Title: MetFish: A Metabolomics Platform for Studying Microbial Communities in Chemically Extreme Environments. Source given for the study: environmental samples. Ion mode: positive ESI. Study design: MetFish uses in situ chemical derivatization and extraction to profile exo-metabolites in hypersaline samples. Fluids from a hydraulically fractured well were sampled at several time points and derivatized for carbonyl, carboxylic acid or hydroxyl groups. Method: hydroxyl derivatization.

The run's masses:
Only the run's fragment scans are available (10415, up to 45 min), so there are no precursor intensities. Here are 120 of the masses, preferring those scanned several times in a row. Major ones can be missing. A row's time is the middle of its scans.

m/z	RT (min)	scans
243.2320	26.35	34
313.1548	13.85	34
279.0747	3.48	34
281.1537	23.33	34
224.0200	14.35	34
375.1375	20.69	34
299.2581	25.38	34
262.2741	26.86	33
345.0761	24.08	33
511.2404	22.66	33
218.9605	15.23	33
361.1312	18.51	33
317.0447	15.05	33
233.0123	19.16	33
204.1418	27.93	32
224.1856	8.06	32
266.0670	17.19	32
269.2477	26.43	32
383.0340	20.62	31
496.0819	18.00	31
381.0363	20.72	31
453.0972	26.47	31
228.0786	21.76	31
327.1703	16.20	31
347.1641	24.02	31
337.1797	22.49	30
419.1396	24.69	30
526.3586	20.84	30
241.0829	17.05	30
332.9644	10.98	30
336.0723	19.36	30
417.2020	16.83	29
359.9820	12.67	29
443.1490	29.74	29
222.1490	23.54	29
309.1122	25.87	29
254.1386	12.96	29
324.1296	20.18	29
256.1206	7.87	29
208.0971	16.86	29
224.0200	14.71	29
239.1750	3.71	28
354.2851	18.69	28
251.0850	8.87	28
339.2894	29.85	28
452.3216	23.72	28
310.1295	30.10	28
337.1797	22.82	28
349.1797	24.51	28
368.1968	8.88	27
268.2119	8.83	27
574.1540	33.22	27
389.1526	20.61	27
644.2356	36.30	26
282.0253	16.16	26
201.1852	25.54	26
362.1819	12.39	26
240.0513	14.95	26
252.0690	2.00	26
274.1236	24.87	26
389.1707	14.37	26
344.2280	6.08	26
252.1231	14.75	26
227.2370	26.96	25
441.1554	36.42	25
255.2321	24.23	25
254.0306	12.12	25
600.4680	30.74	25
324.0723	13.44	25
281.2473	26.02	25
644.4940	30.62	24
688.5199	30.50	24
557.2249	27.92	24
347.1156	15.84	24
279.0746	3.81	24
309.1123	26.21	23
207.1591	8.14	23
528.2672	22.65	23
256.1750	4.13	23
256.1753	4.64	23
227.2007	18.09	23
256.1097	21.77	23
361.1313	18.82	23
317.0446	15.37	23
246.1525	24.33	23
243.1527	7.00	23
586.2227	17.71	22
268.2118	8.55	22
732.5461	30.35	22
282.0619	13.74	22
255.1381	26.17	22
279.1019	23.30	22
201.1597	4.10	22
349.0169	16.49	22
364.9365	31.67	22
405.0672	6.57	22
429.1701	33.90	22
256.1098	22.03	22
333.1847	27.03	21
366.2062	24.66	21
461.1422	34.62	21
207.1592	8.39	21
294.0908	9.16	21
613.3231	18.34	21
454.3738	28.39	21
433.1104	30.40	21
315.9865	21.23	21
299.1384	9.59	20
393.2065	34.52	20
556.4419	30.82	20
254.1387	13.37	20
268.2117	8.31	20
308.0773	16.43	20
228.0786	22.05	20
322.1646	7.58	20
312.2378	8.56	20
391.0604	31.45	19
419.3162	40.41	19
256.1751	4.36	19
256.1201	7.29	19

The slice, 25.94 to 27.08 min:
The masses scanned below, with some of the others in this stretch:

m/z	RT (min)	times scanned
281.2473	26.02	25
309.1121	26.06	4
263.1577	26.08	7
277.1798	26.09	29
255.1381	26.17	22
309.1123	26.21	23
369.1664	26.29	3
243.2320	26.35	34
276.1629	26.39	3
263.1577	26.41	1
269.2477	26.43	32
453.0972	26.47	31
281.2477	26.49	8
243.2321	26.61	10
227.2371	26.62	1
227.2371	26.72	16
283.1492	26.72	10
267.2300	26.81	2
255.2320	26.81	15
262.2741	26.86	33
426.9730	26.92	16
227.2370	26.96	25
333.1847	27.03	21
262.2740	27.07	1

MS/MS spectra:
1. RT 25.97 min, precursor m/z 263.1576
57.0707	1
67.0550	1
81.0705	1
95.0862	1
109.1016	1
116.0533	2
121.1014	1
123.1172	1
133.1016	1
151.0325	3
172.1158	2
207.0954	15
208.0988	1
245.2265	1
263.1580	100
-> Ion C15H23N2S+, likely [M+H]+ of C15H22N2S; structure open.
Chance of each structure for C15H22N2S [M+H]+:
  N,N-dibutyl-1,3-benzothiazol-2-amine, CCCCN(CCCC)c1nc2ccccc2s1 (0.24)
  N,N-bis(2-methylpropyl)-1,3-benzothiazol-2-amine, CC(C)CN(CC(C)C)c1nc2ccccc2s1 (0.04)
  something else (0.72)
Assigned peaks:
  m/z 57.0707 C4H9+
  m/z 81.0705 C6H9+
  m/z 95.0862 C7H11+
  m/z 109.1016 C8H13+
  m/z 116.0533 C5H10NS+
  m/z 151.0325 C7H7N2S+
  m/z 172.1158 C9H18NS+
  m/z 207.0954 C11H15N2S+
  m/z 263.1580 C15H23N2S+ precursor

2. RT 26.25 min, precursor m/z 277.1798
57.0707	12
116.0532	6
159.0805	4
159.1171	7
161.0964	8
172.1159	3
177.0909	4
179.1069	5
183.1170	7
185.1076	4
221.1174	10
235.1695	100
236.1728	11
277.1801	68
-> Ion C17H25O3+, likely [M+H]+ of C17H24O3; structure open.
Chance of each structure for C17H24O3 [M+H]+:
  (2,6-ditert-butyl-4-formylphenyl) acetate, CC(=O)Oc1c(C(C)(C)C)cc(C=O)cc1C(C)(C)C (0.05)
  (3,6-ditert-butyl-2-formylphenyl) acetate, CC(=O)Oc1c(C(C)(C)C)ccc(C(C)(C)C)c1C=O (0.04)
  C=C1C(C2C(CCC(C)=O)C2(C)C)=CCC1OC(C)=O (0.04)
  something else (0.87)
Assigned peaks:
  m/z 57.0707 C4H9+
  m/z 159.0805 C11H11O+
  m/z 159.1171 C12H15+
  m/z 161.0964 C11H13O+
  m/z 179.1069 C11H15O2+
  m/z 183.1170 C14H15+
  m/z 221.1174 C13H17O3+
  m/z 235.1695 C15H23O2+
  m/z 277.1801 C17H25O3+ precursor

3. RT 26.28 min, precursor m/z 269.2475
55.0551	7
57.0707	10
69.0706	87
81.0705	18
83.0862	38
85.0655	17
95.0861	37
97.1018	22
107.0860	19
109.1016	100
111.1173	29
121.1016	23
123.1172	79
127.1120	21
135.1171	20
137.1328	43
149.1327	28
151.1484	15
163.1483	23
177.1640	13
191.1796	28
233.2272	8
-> Ion C17H33O2+, likely [M+H]+ of C17H32O2; structure open.
Chance of each structure for C17H32O2 [M+H]+:
  CC(O)CC1C(C)(O)CCC2C(C)(C)CCCC21C (0.16)
  something else (0.84)
Assigned peaks:
  m/z 55.0551 C4H7+
  m/z 57.0707 C4H9+
  m/z 69.0706 C5H9+
  m/z 81.0705 C6H9+
  m/z 83.0862 C6H11+
  m/z 85.0655 C5H9O+
  m/z 95.0861 C7H11+
  m/z 97.1018 C7H13+
  m/z 107.0860 C8H11+
  m/z 109.1016 C8H13+
  m/z 111.1173 C8H15+
  m/z 121.1016 C9H13+
  m/z 123.1172 C9H15+
  m/z 127.1120 C8H15O+
  m/z 135.1171 C10H15+
  m/z 137.1328 C10H17+
  m/z 151.1484 C11H19+
  m/z 191.1796 C14H23+
  m/z 233.2272 C17H29+

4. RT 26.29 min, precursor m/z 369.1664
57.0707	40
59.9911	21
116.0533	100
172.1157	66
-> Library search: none. Formula candidates: C18H29N2O2S2+ 0.82. Top candidate: [M+H]+ of C18H28N2O2S2. Assuming C18H29N2O2S2+: assigned product ions: 172.1157 C9H18NS+, 116.0533 C5H10NS+, 59.9911 CH2NS+, 57.0707 C4H9+.

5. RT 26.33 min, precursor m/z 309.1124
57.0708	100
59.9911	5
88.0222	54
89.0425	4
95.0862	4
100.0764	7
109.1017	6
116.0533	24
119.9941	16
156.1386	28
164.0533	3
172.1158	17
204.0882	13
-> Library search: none. No formula scored well. Low-mass fragments fit 156.1386 C9H18NO+, 109.1017 C8H13+, 100.0764 C5H10NO+.

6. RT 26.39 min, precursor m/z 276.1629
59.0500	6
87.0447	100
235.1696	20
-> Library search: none. Formula candidates: C13H26NO3S+ 0.60. Top candidate: [M+H]+ of C13H25NO3S. Assuming C13H26NO3S+: fragment formulas: 87.0447 C4H7O2+, 59.0500 C3H7O+.

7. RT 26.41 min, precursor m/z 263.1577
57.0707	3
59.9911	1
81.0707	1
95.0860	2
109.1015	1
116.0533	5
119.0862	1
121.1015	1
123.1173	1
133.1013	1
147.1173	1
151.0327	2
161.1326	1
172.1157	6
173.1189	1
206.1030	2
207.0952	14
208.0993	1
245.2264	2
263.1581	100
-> Ion C15H23N2S+, likely [M+H]+ of C15H22N2S; structure open.
Chance of each structure for C15H22N2S [M+H]+:
  N,N-dibutyl-1,3-benzothiazol-2-amine, CCCCN(CCCC)c1nc2ccccc2s1 (0.24)
  N,N-bis(2-methylpropyl)-1,3-benzothiazol-2-amine, CC(C)CN(CC(C)C)c1nc2ccccc2s1 (0.04)
  something else (0.72)
Assigned peaks:
  m/z 57.0707 C4H9+
  m/z 59.9911 CH2NS+
  m/z 81.0707 C6H9+
  m/z 95.0860 C7H11+
  m/z 109.1015 C8H13+
  m/z 116.0533 C5H10NS+
  m/z 119.0862 C9H11+
  m/z 121.1015 C9H13+
  m/z 123.1173 C9H15+
  m/z 133.1013 C10H13+
  m/z 147.1173 C11H15+
  m/z 151.0327 C7H7N2S+
  m/z 161.1326 C12H17+
  m/z 172.1157 C9H18NS+
  m/z 207.0952 C11H15N2S+
  m/z 263.1581 C15H23N2S+ precursor

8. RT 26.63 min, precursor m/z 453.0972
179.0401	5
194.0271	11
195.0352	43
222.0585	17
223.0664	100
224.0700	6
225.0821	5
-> Reads as siloxane background ion.

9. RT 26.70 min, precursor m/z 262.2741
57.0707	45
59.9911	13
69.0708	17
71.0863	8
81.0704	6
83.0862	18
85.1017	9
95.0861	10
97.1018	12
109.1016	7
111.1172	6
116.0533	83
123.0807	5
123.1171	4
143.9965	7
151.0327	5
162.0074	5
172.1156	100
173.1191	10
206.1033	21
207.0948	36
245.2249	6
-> Best ion formula, uncertain: C15H36NO2+. This ion alone may not settle the call. Much of the strong signal is not assigned to this ion.

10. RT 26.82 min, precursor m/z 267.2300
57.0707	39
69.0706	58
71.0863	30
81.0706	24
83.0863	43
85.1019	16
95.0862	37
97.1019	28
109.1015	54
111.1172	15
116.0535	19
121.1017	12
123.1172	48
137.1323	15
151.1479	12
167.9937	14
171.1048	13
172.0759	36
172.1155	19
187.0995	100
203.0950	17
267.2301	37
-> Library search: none. No formula scored well. Low-mass fragments fit 85.1019 C6H13+, 71.0863 C5H11+.

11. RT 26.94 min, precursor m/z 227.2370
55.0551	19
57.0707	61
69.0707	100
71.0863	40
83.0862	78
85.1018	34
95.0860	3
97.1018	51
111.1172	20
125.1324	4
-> Composition C15H31O+; not identified further.
Assigned peaks:
  m/z 55.0551 C4H7+
  m/z 57.0707 C4H9+
  m/z 69.0707 C5H9+
  m/z 71.0863 C5H11+
  m/z 83.0862 C6H11+
  m/z 85.1018 C6H13+
  m/z 97.1018 C7H13+
  m/z 111.1172 C8H15+

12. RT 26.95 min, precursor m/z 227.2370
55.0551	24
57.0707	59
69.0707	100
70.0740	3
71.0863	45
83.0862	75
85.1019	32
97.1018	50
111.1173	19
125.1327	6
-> Composition C15H31O+; not identified further.
Assigned peaks:
  m/z 55.0551 C4H7+
  m/z 57.0707 C4H9+
  m/z 69.0707 C5H9+
  m/z 71.0863 C5H11+
  m/z 83.0862 C6H11+
  m/z 85.1019 C6H13+
  m/z 97.1018 C7H13+
  m/z 111.1173 C8H15+
  m/z 125.1327 C9H17+

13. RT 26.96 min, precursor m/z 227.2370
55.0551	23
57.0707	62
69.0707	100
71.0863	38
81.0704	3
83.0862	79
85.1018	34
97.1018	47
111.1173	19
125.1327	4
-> Composition C15H31O+; not identified further.
Assigned peaks:
  m/z 55.0551 C4H7+
  m/z 57.0707 C4H9+
  m/z 69.0707 C5H9+
  m/z 71.0863 C5H11+
  m/z 83.0862 C6H11+
  m/z 85.1018 C6H13+
  m/z 97.1018 C7H13+
  m/z 111.1173 C8H15+
  m/z 125.1327 C9H17+

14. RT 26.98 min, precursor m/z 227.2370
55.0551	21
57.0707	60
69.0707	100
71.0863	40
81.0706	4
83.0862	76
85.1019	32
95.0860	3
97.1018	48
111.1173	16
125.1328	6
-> Composition C15H31O+; not identified further.
Assigned peaks:
  m/z 55.0551 C4H7+
  m/z 57.0707 C4H9+
  m/z 69.0707 C5H9+
  m/z 71.0863 C5H11+
  m/z 83.0862 C6H11+
  m/z 85.1019 C6H13+
  m/z 97.1018 C7H13+
  m/z 111.1173 C8H15+
  m/z 125.1328 C9H17+

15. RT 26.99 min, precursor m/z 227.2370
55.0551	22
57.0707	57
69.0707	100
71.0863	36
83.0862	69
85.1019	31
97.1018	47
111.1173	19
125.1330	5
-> Composition C15H31O+; not identified further.
Assigned peaks:
  m/z 55.0551 C4H7+
  m/z 57.0707 C4H9+
  m/z 69.0707 C5H9+
  m/z 71.0863 C5H11+
  m/z 83.0862 C6H11+
  m/z 85.1019 C6H13+
  m/z 97.1018 C7H13+
  m/z 111.1173 C8H15+
  m/z 125.1330 C9H17+

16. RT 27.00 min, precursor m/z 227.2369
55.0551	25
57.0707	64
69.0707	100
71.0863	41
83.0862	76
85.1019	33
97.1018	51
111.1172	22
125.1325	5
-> Composition C15H31O+; not identified further.
Assigned peaks:
  m/z 55.0551 C4H7+
  m/z 57.0707 C4H9+
  m/z 69.0707 C5H9+
  m/z 71.0863 C5H11+
  m/z 83.0862 C6H11+
  m/z 85.1019 C6H13+
  m/z 97.1018 C7H13+
  m/z 111.1172 C8H15+
  m/z 125.1325 C9H17+

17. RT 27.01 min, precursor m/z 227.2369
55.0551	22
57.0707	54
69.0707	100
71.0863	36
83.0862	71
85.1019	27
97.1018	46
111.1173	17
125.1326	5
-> Composition C15H31O+; not identified further.
Assigned peaks:
  m/z 55.0551 C4H7+
  m/z 57.0707 C4H9+
  m/z 69.0707 C5H9+
  m/z 71.0863 C5H11+
  m/z 83.0862 C6H11+
  m/z 85.1019 C6H13+
  m/z 97.1018 C7H13+
  m/z 111.1173 C8H15+
  m/z 125.1326 C9H17+

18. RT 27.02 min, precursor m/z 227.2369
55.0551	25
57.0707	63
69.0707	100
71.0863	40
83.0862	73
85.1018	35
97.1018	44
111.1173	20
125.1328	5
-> Composition C15H31O+; not identified further.
Assigned peaks:
  m/z 55.0551 C4H7+
  m/z 57.0707 C4H9+
  m/z 69.0707 C5H9+
  m/z 71.0863 C5H11+
  m/z 83.0862 C6H11+
  m/z 85.1018 C6H13+
  m/z 97.1018 C7H13+
  m/z 111.1173 C8H15+
  m/z 125.1328 C9H17+

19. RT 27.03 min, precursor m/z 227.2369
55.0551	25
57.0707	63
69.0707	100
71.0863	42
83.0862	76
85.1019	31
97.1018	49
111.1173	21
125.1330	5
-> Composition C15H31O+; not identified further.
Assigned peaks:
  m/z 55.0551 C4H7+
  m/z 57.0707 C4H9+
  m/z 69.0707 C5H9+
  m/z 71.0863 C5H11+
  m/z 83.0862 C6H11+
  m/z 85.1019 C6H13+
  m/z 97.1018 C7H13+
  m/z 111.1173 C8H15+
  m/z 125.1330 C9H17+

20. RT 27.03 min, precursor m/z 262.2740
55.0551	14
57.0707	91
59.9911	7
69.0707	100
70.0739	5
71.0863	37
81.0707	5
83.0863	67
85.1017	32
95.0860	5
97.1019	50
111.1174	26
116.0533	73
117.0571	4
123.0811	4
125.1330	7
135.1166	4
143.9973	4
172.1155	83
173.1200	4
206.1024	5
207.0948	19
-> Composition C15H36NO2+; not identified further. This ion alone may not settle the call.
Assigned peaks:
  m/z 55.0551 C4H7+
  m/z 57.0707 C4H9+
  m/z 69.0707 C5H9+
  m/z 71.0863 C5H11+
  m/z 81.0707 C6H9+
  m/z 83.0863 C6H11+
  m/z 85.1017 C6H13+
  m/z 95.0860 C7H11+
  m/z 97.1019 C7H13+
  m/z 111.1174 C8H15+
  m/z 125.1330 C9H17+

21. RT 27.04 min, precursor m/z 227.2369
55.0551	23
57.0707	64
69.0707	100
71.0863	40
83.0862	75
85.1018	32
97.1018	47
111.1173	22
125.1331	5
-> Composition C15H31O+; not identified further.
Assigned peaks:
  m/z 55.0551 C4H7+
  m/z 57.0707 C4H9+
  m/z 69.0707 C5H9+
  m/z 71.0863 C5H11+
  m/z 83.0862 C6H11+
  m/z 85.1018 C6H13+
  m/z 97.1018 C7H13+
  m/z 111.1173 C8H15+
  m/z 125.1331 C9H17+

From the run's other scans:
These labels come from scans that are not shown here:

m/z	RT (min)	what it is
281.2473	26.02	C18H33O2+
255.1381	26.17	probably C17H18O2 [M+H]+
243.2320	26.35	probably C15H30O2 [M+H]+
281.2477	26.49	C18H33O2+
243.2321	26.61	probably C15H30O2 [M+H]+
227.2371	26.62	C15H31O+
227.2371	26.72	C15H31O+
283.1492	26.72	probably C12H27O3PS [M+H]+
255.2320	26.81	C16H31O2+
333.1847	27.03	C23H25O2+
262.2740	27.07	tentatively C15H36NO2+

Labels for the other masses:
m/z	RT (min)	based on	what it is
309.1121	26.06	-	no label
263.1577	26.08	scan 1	probably C15H22N2S [M+H]+
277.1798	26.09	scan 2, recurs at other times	probably C17H24O3 [M+H]+ (perhaps background, or a peak's tail)
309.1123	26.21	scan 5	no label
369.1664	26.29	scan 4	no label
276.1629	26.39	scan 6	no label
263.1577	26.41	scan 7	probably C15H22N2S [M+H]+
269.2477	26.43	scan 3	probably C17H32O2 [M+H]+
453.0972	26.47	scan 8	probably a siloxane background ion
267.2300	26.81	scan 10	no label
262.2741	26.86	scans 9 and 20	tentatively C15H36NO2+ (the spectrum may be mixed)
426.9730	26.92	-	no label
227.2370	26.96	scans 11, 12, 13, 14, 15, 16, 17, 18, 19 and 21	C15H31O+